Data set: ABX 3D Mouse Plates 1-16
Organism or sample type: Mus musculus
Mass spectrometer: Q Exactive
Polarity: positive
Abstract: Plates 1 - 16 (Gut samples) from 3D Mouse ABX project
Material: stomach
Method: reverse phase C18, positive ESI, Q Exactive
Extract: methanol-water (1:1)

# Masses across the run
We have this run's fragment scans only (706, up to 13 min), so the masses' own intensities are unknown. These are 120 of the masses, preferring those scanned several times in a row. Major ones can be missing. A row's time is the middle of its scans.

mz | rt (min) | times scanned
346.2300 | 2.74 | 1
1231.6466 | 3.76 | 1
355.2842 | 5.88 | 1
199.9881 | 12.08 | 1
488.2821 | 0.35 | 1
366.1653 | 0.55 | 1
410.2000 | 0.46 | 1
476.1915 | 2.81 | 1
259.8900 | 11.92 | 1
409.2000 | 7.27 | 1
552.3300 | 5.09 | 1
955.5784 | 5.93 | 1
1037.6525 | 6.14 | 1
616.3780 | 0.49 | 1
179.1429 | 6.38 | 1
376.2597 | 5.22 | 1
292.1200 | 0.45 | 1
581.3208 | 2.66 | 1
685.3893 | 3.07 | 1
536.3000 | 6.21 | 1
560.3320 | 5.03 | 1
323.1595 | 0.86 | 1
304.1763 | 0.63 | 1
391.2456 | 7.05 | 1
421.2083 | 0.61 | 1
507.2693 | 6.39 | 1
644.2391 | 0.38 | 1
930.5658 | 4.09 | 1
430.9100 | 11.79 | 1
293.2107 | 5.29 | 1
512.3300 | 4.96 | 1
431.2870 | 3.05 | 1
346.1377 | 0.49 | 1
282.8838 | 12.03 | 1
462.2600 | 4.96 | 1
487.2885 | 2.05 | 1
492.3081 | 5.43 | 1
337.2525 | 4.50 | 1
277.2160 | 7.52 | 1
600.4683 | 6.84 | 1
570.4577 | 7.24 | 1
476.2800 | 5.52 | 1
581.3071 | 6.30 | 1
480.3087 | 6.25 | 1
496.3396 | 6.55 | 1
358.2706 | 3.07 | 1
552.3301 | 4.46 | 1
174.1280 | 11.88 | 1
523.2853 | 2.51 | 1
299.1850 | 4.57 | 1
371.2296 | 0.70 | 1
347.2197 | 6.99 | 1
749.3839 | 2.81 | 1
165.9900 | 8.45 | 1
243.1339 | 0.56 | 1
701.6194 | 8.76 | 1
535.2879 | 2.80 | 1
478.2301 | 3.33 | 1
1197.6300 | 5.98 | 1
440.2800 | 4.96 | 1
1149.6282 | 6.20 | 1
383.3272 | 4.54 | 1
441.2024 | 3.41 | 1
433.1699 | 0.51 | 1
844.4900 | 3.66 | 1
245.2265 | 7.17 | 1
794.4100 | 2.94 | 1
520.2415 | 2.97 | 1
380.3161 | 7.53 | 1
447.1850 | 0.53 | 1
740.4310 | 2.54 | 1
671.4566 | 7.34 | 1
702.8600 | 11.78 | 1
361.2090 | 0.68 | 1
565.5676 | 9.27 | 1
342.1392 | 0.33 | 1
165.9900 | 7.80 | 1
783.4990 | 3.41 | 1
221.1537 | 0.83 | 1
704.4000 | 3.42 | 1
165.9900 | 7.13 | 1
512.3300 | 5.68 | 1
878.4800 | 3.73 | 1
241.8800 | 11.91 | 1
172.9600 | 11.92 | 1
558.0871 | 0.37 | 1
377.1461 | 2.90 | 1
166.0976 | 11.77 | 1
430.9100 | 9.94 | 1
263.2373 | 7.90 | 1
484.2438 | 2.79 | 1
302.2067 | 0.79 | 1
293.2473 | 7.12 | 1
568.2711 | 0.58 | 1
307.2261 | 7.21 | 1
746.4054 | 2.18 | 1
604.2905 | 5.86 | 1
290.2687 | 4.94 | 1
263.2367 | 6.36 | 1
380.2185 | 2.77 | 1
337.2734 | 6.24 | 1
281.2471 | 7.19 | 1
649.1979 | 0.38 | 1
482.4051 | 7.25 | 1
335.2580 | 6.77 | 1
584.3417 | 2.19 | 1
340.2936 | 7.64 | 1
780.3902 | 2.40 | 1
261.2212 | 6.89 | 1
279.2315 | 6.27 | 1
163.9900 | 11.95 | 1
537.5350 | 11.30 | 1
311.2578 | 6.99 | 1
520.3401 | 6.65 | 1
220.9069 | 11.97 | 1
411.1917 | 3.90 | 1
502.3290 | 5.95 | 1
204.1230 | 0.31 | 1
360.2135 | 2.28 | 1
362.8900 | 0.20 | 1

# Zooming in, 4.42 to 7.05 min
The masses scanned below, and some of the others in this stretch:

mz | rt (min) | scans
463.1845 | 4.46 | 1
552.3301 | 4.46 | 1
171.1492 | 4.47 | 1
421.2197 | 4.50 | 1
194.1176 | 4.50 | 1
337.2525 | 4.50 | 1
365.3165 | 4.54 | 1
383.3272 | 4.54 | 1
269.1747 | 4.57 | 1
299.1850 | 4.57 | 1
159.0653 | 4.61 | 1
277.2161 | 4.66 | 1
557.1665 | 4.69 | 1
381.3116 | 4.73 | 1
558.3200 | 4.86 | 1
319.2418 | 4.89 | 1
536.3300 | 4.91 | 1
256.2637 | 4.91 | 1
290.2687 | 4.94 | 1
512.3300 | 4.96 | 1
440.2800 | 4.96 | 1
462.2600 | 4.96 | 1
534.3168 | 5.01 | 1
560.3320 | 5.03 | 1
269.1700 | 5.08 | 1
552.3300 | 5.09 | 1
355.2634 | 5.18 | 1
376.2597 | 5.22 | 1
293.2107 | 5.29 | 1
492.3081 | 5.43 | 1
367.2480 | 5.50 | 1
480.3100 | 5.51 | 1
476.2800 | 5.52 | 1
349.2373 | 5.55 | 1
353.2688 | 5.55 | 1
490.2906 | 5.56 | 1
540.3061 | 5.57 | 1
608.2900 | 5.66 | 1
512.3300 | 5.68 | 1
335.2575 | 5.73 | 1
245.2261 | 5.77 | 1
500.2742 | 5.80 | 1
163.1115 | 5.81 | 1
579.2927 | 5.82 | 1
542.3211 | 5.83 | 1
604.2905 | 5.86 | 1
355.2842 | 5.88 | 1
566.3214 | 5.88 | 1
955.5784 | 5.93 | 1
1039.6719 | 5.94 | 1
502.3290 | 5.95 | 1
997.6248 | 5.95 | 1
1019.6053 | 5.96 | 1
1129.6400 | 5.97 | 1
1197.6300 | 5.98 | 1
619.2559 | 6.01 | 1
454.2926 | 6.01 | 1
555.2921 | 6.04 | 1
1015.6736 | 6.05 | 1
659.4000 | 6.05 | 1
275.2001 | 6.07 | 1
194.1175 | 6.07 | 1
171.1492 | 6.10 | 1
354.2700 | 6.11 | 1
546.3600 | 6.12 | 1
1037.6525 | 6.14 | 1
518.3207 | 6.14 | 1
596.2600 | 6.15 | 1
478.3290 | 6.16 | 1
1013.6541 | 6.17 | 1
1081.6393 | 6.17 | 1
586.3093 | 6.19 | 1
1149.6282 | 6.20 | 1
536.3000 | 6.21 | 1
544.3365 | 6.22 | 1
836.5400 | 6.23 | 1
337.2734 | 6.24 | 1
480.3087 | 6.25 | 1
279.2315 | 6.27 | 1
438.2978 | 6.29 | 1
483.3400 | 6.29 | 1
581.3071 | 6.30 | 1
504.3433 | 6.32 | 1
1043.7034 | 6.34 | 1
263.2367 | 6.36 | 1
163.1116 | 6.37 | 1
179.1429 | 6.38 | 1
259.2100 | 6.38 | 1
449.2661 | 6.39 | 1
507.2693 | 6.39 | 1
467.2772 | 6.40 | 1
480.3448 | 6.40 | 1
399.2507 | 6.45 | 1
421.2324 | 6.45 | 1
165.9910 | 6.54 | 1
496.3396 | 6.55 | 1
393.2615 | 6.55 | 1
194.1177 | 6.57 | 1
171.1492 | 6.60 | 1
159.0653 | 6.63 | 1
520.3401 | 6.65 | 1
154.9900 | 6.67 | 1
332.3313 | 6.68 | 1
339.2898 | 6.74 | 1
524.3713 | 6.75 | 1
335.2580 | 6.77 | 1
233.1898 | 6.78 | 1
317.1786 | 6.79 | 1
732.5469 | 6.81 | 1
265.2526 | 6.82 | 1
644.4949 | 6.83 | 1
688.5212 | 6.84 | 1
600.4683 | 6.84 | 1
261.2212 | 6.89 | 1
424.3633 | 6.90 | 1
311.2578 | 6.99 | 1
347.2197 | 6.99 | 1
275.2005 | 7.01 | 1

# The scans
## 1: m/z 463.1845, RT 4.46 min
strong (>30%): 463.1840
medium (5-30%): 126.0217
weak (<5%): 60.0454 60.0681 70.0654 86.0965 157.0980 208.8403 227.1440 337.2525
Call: Likely Diferuloyl putrescine, COc1cc(C=CC(=O)NCCCCNC(=O)C=Cc2ccc(O)c(OC)c2)ccc1O (C24H28N2O6, [M+Na]+). Likely class: Cinnamic acids and derivatives. This ion alone may not settle the call.
Assigned peaks:
60.0454 C2H6NO+
70.0654 C4H8N+
86.0965 C5H12N+
227.1440 C16H19O+
463.1840 C24H28N2NaO6+ precursor

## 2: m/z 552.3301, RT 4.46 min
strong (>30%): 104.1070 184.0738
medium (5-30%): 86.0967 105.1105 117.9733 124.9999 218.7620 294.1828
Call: A weak lead: LPC 18:2;O2, C26H50NO9P, [M+H]+.
Assigned peaks:
86.0967 C5H12N+
104.1070 C5H14NO+
124.9999 C2H6O4P+
184.0738 C5H15NO4P+
294.1828 C13H29NO4P+

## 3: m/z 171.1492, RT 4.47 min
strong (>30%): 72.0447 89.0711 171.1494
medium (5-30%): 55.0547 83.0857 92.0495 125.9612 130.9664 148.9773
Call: [M+H]+ of C9H18N2O; best candidate, uncertain: 3-Cyclohexyl-1,1-dimethylurea, CN(C)C(=O)NC1CCCCC1.
Candidates for C9H18N2O [M+H]+, with the chance of each:
3-Cyclohexyl-1,1-dimethylurea, CN(C)C(=O)NC1CCCCC1, p=58%
none of these, p=42%
Assigned peaks:
55.0547 C4H7+
72.0447 C3H6NO+
83.0857 C6H11+
89.0711 C3H9N2O+
92.0495 C6H6N+
171.1494 C9H19N2O+ precursor

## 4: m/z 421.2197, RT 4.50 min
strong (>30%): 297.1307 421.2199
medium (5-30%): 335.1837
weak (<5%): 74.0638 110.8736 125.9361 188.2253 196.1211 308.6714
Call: Best ion formula, uncertain: C21H34NaO7+.
Assigned peaks:
297.1307 C13H22NaO6+
335.1837 C17H28NaO5+
421.2199 C21H34NaO7+ precursor

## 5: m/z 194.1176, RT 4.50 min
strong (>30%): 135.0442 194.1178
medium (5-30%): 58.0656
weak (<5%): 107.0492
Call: [M]+ of C11H16NO2; best candidate, uncertain: (4-carboxyphenyl)methyl-trimethylazanium, C[N+](C)(C)Cc1ccc(C(=O)O)cc1.
Candidates for C11H16NO2 [M]+, with the chance of each:
(4-carboxyphenyl)methyl-trimethylazanium, C[N+](C)(C)Cc1ccc(C(=O)O)cc1, p=58%
(3-carboxyphenyl)methyl-trimethylazanium, C[N+](C)(C)Cc1cccc(C(=O)O)c1, p=6%
none of these, p=36%
Assigned peaks:
58.0656 C3H8N+
107.0492 C7H7O+
135.0442 C8H7O2+
194.1178 C11H16NO2+ precursor

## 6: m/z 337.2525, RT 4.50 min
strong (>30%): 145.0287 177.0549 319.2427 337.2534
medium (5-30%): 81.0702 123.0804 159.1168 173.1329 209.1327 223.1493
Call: Probably not a sample metabolite as such: calcium adduct ion, CaC18H37N2O+.

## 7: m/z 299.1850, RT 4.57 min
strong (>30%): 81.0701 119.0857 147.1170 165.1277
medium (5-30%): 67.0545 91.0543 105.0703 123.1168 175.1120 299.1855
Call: The ion is C16H27O5+.
Assigned peaks:
67.0545 C5H7+
81.0701 C6H9+
91.0543 C7H7+
105.0703 C8H9+
119.0857 C9H11+
123.1168 C9H15+
147.1170 C11H15+
165.1277 C11H17O+
299.1855 C16H27O5+ precursor

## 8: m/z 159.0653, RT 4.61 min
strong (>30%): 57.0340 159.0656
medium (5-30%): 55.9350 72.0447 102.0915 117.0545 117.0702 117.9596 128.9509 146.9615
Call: Ion C7H11O4+, likely [M+H]+ of C7H10O4; structure open.

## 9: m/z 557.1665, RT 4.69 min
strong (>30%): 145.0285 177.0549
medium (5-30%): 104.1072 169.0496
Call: The ion is C28H29O12+. Likely class: Cinnamic acids and derivatives.
Assigned peaks:
145.0285 C9H5O2+
169.0496 C8H9O4+
177.0549 C10H9O3+

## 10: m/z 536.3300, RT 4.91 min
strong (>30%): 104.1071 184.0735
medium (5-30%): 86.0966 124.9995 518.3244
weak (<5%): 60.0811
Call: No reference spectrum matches. Tentative formulas, best first: C24H52NNaO8P+, score 0.13. By mass alone: 104.1071 C5H14NO+, 86.0966 C5H12N+.

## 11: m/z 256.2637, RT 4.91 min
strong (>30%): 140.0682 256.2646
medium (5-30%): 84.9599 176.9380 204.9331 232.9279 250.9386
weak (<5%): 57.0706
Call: Best ion formula, uncertain: C16H34NO+. May be an in-source fragment. Much of the strong signal is not assigned to this ion.

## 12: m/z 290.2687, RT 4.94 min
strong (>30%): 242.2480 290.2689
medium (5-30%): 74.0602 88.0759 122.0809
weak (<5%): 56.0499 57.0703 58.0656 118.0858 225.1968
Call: Ion C16H36NO3+, likely [M+H]+ of C16H35NO3; structure open. Likely class: Organonitrogen compounds.
Candidates for C16H35NO3 [M+H]+, with the chance of each:
N,N-bis(2-hydroxyethyl)dodecan-1-amine oxide, CCCCCCCCCCCC[N+]([O-])(CCO)CCO, p=49%
none of these, p=51%
Assigned peaks:
56.0499 C3H6N+
57.0703 C4H9+
58.0656 C3H8N+
74.0602 C3H8NO+
88.0759 C4H10NO+
118.0858 C5H12NO2+
122.0809 C4H12NO3+
242.2480 C15H32NO+
290.2689 C16H36NO3+ precursor

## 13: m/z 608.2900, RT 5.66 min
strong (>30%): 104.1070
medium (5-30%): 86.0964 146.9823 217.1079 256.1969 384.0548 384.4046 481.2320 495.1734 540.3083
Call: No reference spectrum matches. No confident formula. By mass alone: 104.1070 C5H14NO+, 86.0964 C5H12N+.

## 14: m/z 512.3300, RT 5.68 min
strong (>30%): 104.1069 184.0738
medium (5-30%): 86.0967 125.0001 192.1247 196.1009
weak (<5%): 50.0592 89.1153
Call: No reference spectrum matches. No confident formula. By mass alone: 104.1069 C5H14NO+, 86.0967 C5H12N+.

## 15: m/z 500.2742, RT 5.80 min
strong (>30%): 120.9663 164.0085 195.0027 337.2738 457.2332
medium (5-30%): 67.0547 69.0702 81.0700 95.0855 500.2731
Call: Likely the lipid LPE 18:2 (C23H44NO7P, [M+Na]+). This scan alone may not settle the call.
Assigned peaks:
67.0547 C5H7+
69.0702 C5H9+
81.0700 C6H9+
95.0855 C7H11+
164.0085 C2H8NNaO4P+
195.0027 C3H9NaO6P+
337.2738 C21H37O3+
457.2332 C21H39NaO7P+
500.2731 C23H44NNaO7P+ precursor

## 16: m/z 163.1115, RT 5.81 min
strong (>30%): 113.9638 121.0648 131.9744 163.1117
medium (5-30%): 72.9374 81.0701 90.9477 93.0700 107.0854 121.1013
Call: Best ion formula, uncertain: C11H15O+.

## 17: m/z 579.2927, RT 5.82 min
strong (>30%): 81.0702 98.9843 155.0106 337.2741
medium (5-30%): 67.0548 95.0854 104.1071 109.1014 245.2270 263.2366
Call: Best ion formula, uncertain: C27H48O11P+. Likely class: Glycerophospholipids.
Assigned peaks:
67.0548 C5H7+
81.0702 C6H9+
95.0854 C7H11+
98.9843 H4O4P+
109.1014 C8H13+
155.0106 C3H8O5P+
245.2270 C18H29+
263.2366 C18H31O+
337.2741 C21H37O3+

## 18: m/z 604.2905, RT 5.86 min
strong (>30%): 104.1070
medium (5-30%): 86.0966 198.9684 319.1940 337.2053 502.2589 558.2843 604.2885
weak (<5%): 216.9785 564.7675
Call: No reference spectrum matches. No confident formula. Neutral losses: CH2O2 to 558.2843. By mass alone: 104.1070 C5H14NO+, 86.0966 C5H12N+.

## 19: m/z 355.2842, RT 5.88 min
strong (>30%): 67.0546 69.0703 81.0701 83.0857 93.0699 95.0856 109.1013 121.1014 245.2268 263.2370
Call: Ion C21H39O4+, likely [M+H]+ of C21H38O4; structure open.
Assigned peaks:
67.0546 C5H7+
69.0703 C5H9+
81.0701 C6H9+
83.0857 C6H11+
93.0699 C7H9+
95.0856 C7H11+
109.1013 C8H13+
121.1014 C9H13+
245.2268 C18H29+
263.2370 C18H31O+

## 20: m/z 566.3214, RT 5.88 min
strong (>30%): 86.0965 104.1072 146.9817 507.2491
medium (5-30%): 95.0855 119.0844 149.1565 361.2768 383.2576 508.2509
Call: Ion C28H50NNaO7P+, likely [M+Na]+ of C28H50NO7P; structure open. Likely class: Glycerophospholipids.
Assigned peaks:
86.0965 C5H12N+
95.0855 C7H11+
104.1072 C5H14NO+
146.9817 C2H5NaO4P+
507.2491 C25H41NaO7P+

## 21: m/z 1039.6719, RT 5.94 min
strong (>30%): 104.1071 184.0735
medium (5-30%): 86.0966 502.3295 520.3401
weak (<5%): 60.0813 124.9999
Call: Best ion formula, uncertain: C52H101N2O14P2+. Likely class: Glycerophospholipids.
Assigned peaks:
60.0813 C3H10N+
86.0966 C5H12N+
104.1071 C5H14NO+
124.9999 C2H6O4P+
184.0735 C5H15NO4P+
502.3295 C26H49NO6P+

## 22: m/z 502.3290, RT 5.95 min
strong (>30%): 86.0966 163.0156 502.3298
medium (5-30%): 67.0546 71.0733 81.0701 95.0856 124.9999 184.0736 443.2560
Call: Ion C26H49NO6P+, likely [M+H]+ of C26H48NO6P; structure open. Likely class: Glycerophospholipids.
Assigned peaks:
67.0546 C5H7+
81.0701 C6H9+
86.0966 C5H12N+
95.0856 C7H11+
124.9999 C2H6O4P+
163.0156 C5H8O4P+
184.0736 C5H15NO4P+
443.2560 C23H40O6P+
502.3298 C26H49NO6P+ precursor

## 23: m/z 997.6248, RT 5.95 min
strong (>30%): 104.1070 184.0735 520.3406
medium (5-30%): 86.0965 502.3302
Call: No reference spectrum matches. No confident formula. By mass alone: 104.1070 C5H14NO+, 86.0965 C5H12N+.

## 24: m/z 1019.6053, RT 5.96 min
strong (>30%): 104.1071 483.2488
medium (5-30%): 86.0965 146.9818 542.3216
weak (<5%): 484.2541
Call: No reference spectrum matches. No confident formula. By mass alone: 104.1071 C5H14NO+, 86.0965 C5H12N+.

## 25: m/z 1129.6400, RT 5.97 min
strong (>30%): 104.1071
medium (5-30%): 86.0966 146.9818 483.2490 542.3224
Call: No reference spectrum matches. No confident formula. By mass alone: 104.1071 C5H14NO+, 86.0966 C5H12N+.

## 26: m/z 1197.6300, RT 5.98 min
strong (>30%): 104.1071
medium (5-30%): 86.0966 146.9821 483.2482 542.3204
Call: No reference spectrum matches. No confident formula. By mass alone: 104.1071 C5H14NO+, 86.0966 C5H12N+.

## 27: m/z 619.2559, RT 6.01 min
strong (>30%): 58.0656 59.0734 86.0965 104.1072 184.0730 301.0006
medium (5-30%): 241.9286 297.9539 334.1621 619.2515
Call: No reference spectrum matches. No confident formula. By mass alone: 104.1072 C5H14NO+, 86.0965 C5H12N+, 58.0656 C3H8N+.

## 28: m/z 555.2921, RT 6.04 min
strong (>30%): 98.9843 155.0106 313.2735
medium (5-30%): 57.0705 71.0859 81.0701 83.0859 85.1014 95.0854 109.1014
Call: Likely the lipid LPI 16:0 (C25H49O12P, [M+H-H2O]+).
Assigned peaks:
57.0705 C4H9+
71.0859 C5H11+
81.0701 C6H9+
83.0859 C6H11+
85.1014 C6H13+
95.0854 C7H11+
98.9843 H4O4P+
109.1014 C8H13+
155.0106 C3H8O5P+
313.2735 C19H37O3+

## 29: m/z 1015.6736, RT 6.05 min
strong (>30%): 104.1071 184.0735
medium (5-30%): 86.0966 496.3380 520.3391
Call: A weak lead: LPC 17:1 or its isomer PC O-17:1, C25H50NO7P, [2M+H]+. This ion alone may not settle the call.
Assigned peaks:
86.0966 C5H12N+
104.1071 C5H14NO+
184.0735 C5H15NO4P+

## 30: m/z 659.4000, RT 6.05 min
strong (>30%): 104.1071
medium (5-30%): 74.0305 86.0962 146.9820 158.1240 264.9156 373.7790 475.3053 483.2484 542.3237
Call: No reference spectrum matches. No confident formula. By mass alone: 104.1071 C5H14NO+, 86.0962 C5H12N+.

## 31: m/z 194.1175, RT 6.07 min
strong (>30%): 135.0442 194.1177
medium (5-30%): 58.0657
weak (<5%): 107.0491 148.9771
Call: [M]+ of C11H16NO2; best candidate, uncertain: (4-carboxyphenyl)methyl-trimethylazanium, C[N+](C)(C)Cc1ccc(C(=O)O)cc1.
Candidates for C11H16NO2 [M]+, with the chance of each:
(4-carboxyphenyl)methyl-trimethylazanium, C[N+](C)(C)Cc1ccc(C(=O)O)cc1, p=58%
(3-carboxyphenyl)methyl-trimethylazanium, C[N+](C)(C)Cc1cccc(C(=O)O)c1, p=6%
none of these, p=36%
Assigned peaks:
58.0657 C3H8N+
107.0491 C7H7O+
135.0442 C8H7O2+
194.1177 C11H16NO2+ precursor

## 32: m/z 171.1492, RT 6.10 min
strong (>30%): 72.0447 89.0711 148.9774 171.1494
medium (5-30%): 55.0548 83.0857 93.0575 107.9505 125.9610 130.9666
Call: [M+H]+ of C9H18N2O; best candidate, uncertain: 3-Cyclohexyl-1,1-dimethylurea, CN(C)C(=O)NC1CCCCC1.
Candidates for C9H18N2O [M+H]+, with the chance of each:
3-Cyclohexyl-1,1-dimethylurea, CN(C)C(=O)NC1CCCCC1, p=57%
none of these, p=43%
Assigned peaks:
55.0548 C4H7+
72.0447 C3H6NO+
83.0857 C6H11+
89.0711 C3H9N2O+
171.1494 C9H19N2O+ precursor

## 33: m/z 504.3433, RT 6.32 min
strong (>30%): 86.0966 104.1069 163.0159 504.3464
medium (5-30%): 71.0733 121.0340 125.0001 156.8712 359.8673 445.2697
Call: Best ion formula, uncertain: C26H51NO6P+. Likely class: Glycerophospholipids.
Assigned peaks:
86.0966 C5H12N+
104.1069 C5H14NO+
125.0001 C2H6O4P+
163.0159 C5H8O4P+
504.3464 C26H51NO6P+ precursor

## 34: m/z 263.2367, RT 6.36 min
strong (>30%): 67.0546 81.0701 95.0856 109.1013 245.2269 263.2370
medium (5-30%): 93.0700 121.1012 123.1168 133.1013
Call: The ion is C18H31O+. Likely class: Fatty Acyls.
Assigned peaks:
67.0546 C5H7+
81.0701 C6H9+
93.0700 C7H9+
95.0856 C7H11+
109.1013 C8H13+
121.1012 C9H13+
123.1168 C9H15+
133.1013 C10H13+
245.2269 C18H29+
263.2370 C18H31O+ precursor

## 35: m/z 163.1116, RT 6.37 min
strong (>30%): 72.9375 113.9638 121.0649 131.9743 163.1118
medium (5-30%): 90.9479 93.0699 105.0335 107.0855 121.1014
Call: Best ion formula, uncertain: C11H15O+.

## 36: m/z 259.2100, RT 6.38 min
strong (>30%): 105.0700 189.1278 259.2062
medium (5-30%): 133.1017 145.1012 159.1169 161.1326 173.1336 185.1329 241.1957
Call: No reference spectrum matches. No confident formula.

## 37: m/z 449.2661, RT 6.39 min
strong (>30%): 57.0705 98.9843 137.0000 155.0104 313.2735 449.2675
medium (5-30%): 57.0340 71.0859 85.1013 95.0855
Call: Best ion formula, uncertain: C22H42O7P+. This ion alone may not settle the call.
Assigned peaks:
57.0340 C3H5O+
57.0705 C4H9+
71.0859 C5H11+
85.1013 C6H13+
95.0855 C7H11+
98.9843 H4O4P+
137.0000 C3H6O4P+
155.0104 C3H8O5P+
313.2735 C19H37O3+
449.2675 C22H42O7P+ precursor

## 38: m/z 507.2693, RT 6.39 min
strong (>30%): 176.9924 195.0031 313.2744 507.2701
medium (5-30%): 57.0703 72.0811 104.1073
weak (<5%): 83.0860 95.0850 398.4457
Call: Likely the lipid LPG 16:0 (C22H45O9P, [M+Na]+).
Assigned peaks:
57.0703 C4H9+
83.0860 C6H11+
95.0850 C7H11+
176.9924 C3H7NaO5P+
195.0031 C3H9NaO6P+
313.2744 C19H37O3+
507.2701 C22H45NaO9P+ precursor

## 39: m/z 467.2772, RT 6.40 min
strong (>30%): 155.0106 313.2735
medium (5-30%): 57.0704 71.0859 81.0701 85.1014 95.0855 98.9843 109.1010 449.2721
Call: Best ion formula, uncertain: C22H44O8P+. Likely class: Glycerophospholipids.
Assigned peaks:
57.0704 C4H9+
71.0859 C5H11+
81.0701 C6H9+
85.1014 C6H13+
95.0855 C7H11+
98.9843 H4O4P+
109.1010 C8H13+
155.0106 C3H8O5P+
313.2735 C19H37O3+

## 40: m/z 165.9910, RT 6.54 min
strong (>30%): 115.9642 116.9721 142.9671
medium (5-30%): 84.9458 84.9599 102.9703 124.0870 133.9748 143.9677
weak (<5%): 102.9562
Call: Reads as inorganic or metal-containing ion.

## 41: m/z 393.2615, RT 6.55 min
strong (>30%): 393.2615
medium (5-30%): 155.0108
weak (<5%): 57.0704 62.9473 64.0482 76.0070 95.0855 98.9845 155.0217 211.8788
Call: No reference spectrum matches. No confident formula. By mass alone: 95.0855 C7H11+, 57.0704 C4H9+.

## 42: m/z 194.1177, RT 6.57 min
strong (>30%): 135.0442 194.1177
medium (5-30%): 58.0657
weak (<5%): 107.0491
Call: [M]+ of C11H16NO2; best candidate, uncertain: (4-carboxyphenyl)methyl-trimethylazanium, C[N+](C)(C)Cc1ccc(C(=O)O)cc1.
Candidates for C11H16NO2 [M]+, with the chance of each:
(4-carboxyphenyl)methyl-trimethylazanium, C[N+](C)(C)Cc1ccc(C(=O)O)cc1, p=57%
(3-carboxyphenyl)methyl-trimethylazanium, C[N+](C)(C)Cc1cccc(C(=O)O)c1, p=6%
none of these, p=37%
Assigned peaks:
58.0657 C3H8N+
107.0491 C7H7O+
135.0442 C8H7O2+
194.1177 C11H16NO2+ precursor

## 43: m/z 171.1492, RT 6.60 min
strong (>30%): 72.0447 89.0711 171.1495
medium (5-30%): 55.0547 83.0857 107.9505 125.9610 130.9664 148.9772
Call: [M+H]+ of C9H18N2O; best candidate, uncertain: 3-Cyclohexyl-1,1-dimethylurea, CN(C)C(=O)NC1CCCCC1.
Candidates for C9H18N2O [M+H]+, with the chance of each:
3-Cyclohexyl-1,1-dimethylurea, CN(C)C(=O)NC1CCCCC1, p=58%
none of these, p=42%
Assigned peaks:
55.0547 C4H7+
72.0447 C3H6NO+
83.0857 C6H11+
89.0711 C3H9N2O+
171.1495 C9H19N2O+ precursor

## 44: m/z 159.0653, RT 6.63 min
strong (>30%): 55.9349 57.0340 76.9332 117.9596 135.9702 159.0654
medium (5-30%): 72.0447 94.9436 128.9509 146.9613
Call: Ion C7H11O4+, likely [M+H]+ of C7H10O4; structure open.

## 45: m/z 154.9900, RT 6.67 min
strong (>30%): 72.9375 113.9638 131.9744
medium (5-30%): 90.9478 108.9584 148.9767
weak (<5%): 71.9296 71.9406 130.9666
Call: Reads as inorganic or metal-containing ion.

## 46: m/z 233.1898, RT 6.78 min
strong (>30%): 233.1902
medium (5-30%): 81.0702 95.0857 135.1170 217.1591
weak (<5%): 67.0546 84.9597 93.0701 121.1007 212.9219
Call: The ion is C16H25O+.
Candidates for C16H24O [M+H]+, with the chance of each:
1-(2,6,6-Trimethyl-2-cyclohexen-1-yl)-1,6-heptadien-3-one, C=CCCC(=O)C=CC1C(C)=CCCC1(C)C, p=7%
2,6-ditert-butyl-4-ethenylphenol, C=Cc1cc(C(C)(C)C)c(O)c(C(C)(C)C)c1, p=5%
none of these, p=88%
Assigned peaks:
67.0546 C5H7+
81.0702 C6H9+
93.0701 C7H9+
95.0857 C7H11+
121.1007 C9H13+
135.1170 C10H15+
217.1591 C15H21O+
233.1902 C16H25O+ precursor

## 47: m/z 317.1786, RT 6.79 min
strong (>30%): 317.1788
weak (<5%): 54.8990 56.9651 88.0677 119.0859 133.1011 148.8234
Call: Best ion formula, uncertain: C17H25N4S+. This scan alone may not settle the call.

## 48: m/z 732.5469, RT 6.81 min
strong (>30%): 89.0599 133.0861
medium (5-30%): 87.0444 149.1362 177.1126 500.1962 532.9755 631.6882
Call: [M+NH4]+ of C36H74O13; a weak lead is CCCCCCCCCCCCOCCOCCOCCOCCOCCOCCOCCOCCOCCOCCOCCOCCO or something close to it. Likely class: Organooxygen compounds.
Assigned peaks:
87.0444 C4H7O2+
89.0599 C4H9O2+
133.0861 C6H13O3+
177.1126 C8H17O4+

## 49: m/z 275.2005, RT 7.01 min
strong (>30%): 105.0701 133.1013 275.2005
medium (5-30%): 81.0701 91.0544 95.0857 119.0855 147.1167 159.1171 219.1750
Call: [M+H-H2O]+ of FA 18:4;O, C18H28O3; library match, given at the level the spectrum supports. (fatty acid).
Assigned peaks:
81.0701 C6H9+
91.0544 C7H7+
95.0857 C7H11+
105.0701 C8H9+
119.0855 C9H11+
133.1013 C10H13+
147.1167 C11H15+
159.1171 C12H15+
219.1750 C15H23O+
275.2005 C18H27O2+ precursor

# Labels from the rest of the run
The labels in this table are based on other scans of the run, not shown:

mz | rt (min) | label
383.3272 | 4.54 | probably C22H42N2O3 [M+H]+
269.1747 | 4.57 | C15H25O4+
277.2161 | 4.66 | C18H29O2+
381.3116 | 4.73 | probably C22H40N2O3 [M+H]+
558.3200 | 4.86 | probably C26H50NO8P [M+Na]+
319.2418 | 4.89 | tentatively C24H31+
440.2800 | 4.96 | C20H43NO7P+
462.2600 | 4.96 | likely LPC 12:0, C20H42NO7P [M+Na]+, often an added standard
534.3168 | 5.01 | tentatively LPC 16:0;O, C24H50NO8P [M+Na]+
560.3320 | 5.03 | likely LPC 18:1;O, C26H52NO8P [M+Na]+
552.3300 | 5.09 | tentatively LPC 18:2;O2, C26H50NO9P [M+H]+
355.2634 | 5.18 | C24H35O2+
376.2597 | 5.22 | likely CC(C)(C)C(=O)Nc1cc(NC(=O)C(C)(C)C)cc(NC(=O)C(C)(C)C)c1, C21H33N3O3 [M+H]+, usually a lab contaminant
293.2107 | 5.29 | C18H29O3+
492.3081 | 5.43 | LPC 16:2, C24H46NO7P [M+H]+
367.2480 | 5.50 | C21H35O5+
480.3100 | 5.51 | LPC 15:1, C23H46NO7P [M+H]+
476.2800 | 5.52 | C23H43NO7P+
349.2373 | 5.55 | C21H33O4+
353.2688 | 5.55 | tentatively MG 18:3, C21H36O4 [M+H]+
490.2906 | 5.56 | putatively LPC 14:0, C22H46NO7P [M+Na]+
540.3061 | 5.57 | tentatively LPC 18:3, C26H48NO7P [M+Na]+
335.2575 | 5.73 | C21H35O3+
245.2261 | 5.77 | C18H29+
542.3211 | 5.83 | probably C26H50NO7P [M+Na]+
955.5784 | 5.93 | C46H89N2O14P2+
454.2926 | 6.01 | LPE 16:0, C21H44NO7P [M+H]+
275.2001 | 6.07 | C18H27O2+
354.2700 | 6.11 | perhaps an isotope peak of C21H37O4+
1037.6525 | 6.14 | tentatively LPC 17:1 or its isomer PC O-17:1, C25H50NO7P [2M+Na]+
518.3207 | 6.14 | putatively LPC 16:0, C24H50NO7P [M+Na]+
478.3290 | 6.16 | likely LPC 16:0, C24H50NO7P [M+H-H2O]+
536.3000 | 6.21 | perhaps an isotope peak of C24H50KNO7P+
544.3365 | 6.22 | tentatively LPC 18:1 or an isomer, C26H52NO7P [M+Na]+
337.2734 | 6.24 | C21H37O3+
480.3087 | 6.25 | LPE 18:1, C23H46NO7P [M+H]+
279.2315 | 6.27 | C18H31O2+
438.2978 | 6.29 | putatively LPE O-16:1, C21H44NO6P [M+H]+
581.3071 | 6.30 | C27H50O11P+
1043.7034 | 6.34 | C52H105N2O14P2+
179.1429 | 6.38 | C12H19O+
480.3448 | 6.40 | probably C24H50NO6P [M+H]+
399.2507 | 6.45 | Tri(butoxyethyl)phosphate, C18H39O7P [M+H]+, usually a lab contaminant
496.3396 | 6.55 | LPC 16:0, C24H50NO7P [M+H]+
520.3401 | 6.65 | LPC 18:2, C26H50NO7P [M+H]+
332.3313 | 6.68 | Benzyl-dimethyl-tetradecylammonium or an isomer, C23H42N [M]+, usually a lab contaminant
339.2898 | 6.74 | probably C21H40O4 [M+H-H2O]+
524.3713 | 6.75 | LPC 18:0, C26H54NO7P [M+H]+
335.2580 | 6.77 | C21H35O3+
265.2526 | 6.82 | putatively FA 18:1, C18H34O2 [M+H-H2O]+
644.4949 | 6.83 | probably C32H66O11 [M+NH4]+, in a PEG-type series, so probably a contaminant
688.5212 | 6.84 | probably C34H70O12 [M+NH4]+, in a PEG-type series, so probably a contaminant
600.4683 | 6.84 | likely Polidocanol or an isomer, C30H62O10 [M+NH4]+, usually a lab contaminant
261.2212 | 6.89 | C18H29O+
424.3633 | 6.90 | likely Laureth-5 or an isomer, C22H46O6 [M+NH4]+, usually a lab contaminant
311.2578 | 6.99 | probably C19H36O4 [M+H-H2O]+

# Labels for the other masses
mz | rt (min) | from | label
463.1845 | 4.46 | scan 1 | likely Diferuloyl putrescine, C24H28N2O6 [M+Na]+
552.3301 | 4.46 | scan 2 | tentatively LPC 18:2;O2, C26H50NO9P [M+H]+
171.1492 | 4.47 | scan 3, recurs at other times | tentatively 3-Cyclohexyl-1,1-dimethylurea, C9H18N2O [M+H]+ (perhaps background, or a peak's tail)
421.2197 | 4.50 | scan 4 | tentatively C21H34NaO7+
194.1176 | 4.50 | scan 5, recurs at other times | tentatively (4-carboxyphenyl)methyl-trimethylazanium, C11H16NO2 [M]+, usually a lab contaminant (perhaps background, or a peak's tail)
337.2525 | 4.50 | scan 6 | probably a calcium adduct ion
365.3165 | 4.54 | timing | probably [M+H-H2O]+ of the molecule that gives 383.3272 (C22H42N2O3)
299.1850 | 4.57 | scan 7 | C16H27O5+
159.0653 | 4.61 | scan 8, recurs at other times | probably C7H10O4 [M+H]+ (perhaps background, or a peak's tail)
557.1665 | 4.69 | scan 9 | C28H29O12+
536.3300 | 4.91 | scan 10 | not assigned
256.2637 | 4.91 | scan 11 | tentatively C16H34NO+ (the spectrum may be mixed)
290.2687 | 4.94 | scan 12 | probably C16H35NO3 [M+H]+
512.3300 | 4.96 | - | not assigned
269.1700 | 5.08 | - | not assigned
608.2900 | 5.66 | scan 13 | not assigned
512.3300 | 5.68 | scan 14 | not assigned
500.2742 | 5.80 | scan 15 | likely LPE 18:2, C23H44NO7P [M+Na]+
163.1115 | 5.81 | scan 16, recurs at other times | tentatively C11H15O+ (perhaps background, or a peak's tail)
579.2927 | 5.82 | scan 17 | tentatively C27H48O11P+
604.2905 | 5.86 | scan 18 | not assigned
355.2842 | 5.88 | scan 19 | probably C21H38O4 [M+H]+
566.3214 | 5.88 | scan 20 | probably C28H50NO7P [M+Na]+
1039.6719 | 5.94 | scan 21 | tentatively C52H101N2O14P2+
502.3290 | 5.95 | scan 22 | probably C26H48NO6P [M+H]+
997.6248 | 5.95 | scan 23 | not assigned
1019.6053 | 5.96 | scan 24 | not assigned
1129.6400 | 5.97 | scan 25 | not assigned
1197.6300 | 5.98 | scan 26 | not assigned
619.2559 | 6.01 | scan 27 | not assigned
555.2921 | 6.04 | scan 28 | likely LPI 16:0, C25H49O12P [M+H-H2O]+
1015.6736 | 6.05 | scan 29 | tentatively LPC 17:1 or its isomer PC O-17:1, C25H50NO7P [2M+H]+
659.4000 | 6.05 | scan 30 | not assigned
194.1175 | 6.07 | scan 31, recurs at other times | tentatively (4-carboxyphenyl)methyl-trimethylazanium, C11H16NO2 [M]+, usually a lab contaminant (perhaps background, or a peak's tail)
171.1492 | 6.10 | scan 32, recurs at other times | tentatively 3-Cyclohexyl-1,1-dimethylurea, C9H18N2O [M+H]+ (perhaps background, or a peak's tail)
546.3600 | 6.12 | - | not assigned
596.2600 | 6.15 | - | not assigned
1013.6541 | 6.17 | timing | probably [2M+Na]+ of the molecule that gives 518.3207 (putatively LPC 16:0)
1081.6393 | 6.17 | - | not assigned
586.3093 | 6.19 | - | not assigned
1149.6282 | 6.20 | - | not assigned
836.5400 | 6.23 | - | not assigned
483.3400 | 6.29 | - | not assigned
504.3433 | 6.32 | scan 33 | tentatively C26H51NO6P+
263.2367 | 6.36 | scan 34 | C18H31O+
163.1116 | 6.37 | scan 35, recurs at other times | tentatively C11H15O+ (perhaps background, or a peak's tail)
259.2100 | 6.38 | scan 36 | not assigned
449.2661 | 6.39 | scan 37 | tentatively C22H42O7P+
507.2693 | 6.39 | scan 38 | likely LPG 16:0, C22H45O9P [M+Na]+
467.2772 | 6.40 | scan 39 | tentatively C22H44O8P+
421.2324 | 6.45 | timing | probably [M+Na]+ of the molecule that gives 399.2507 (Tri(butoxyethyl)phosphate), usually a lab contaminant
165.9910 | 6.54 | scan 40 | probably an inorganic or metal-containing ion
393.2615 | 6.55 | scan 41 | not assigned
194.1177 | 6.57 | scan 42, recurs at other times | tentatively (4-carboxyphenyl)methyl-trimethylazanium, C11H16NO2 [M]+, usually a lab contaminant (perhaps background, or a peak's tail)
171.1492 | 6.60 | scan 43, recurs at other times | tentatively 3-Cyclohexyl-1,1-dimethylurea, C9H18N2O [M+H]+ (perhaps background, or a peak's tail)
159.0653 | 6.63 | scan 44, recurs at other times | probably C7H10O4 [M+H]+ (perhaps background, or a peak's tail)
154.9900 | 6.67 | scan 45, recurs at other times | probably an inorganic or metal-containing ion (perhaps background, or a peak's tail)
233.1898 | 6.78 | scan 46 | C16H25O+
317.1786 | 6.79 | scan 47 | tentatively C17H25N4S+
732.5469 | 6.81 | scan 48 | tentatively CCCCCCCCCCCCOCCOCCOCCOCCOCCOCCOCCOCCOCCOCCOCCOCCO or an isomer, C36H74O13 [M+NH4]+, usually a lab contaminant
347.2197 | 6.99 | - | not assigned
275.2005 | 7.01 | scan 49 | putatively FA 18:4;O, C18H28O3 [M+H-H2O]+

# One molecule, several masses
- At 4.54 min, 2 masses probably come from one molecule, C22H42N2O3: 383.3272 [M+H]+ and 365.3165 [M+H-H2O]+.
- At 6.14 min, 2 masses probably come from one molecule, putatively LPC 16:0 (C24H50NO7P): 518.3207 [M+Na]+ and 1013.6541 [2M+Na]+.
- At 6.45 min, 2 masses probably come from one molecule, Tri(butoxyethyl)phosphate (C18H39O7P), usually a lab contaminant: 399.2507 [M+H]+ and 421.2324 [M+Na]+.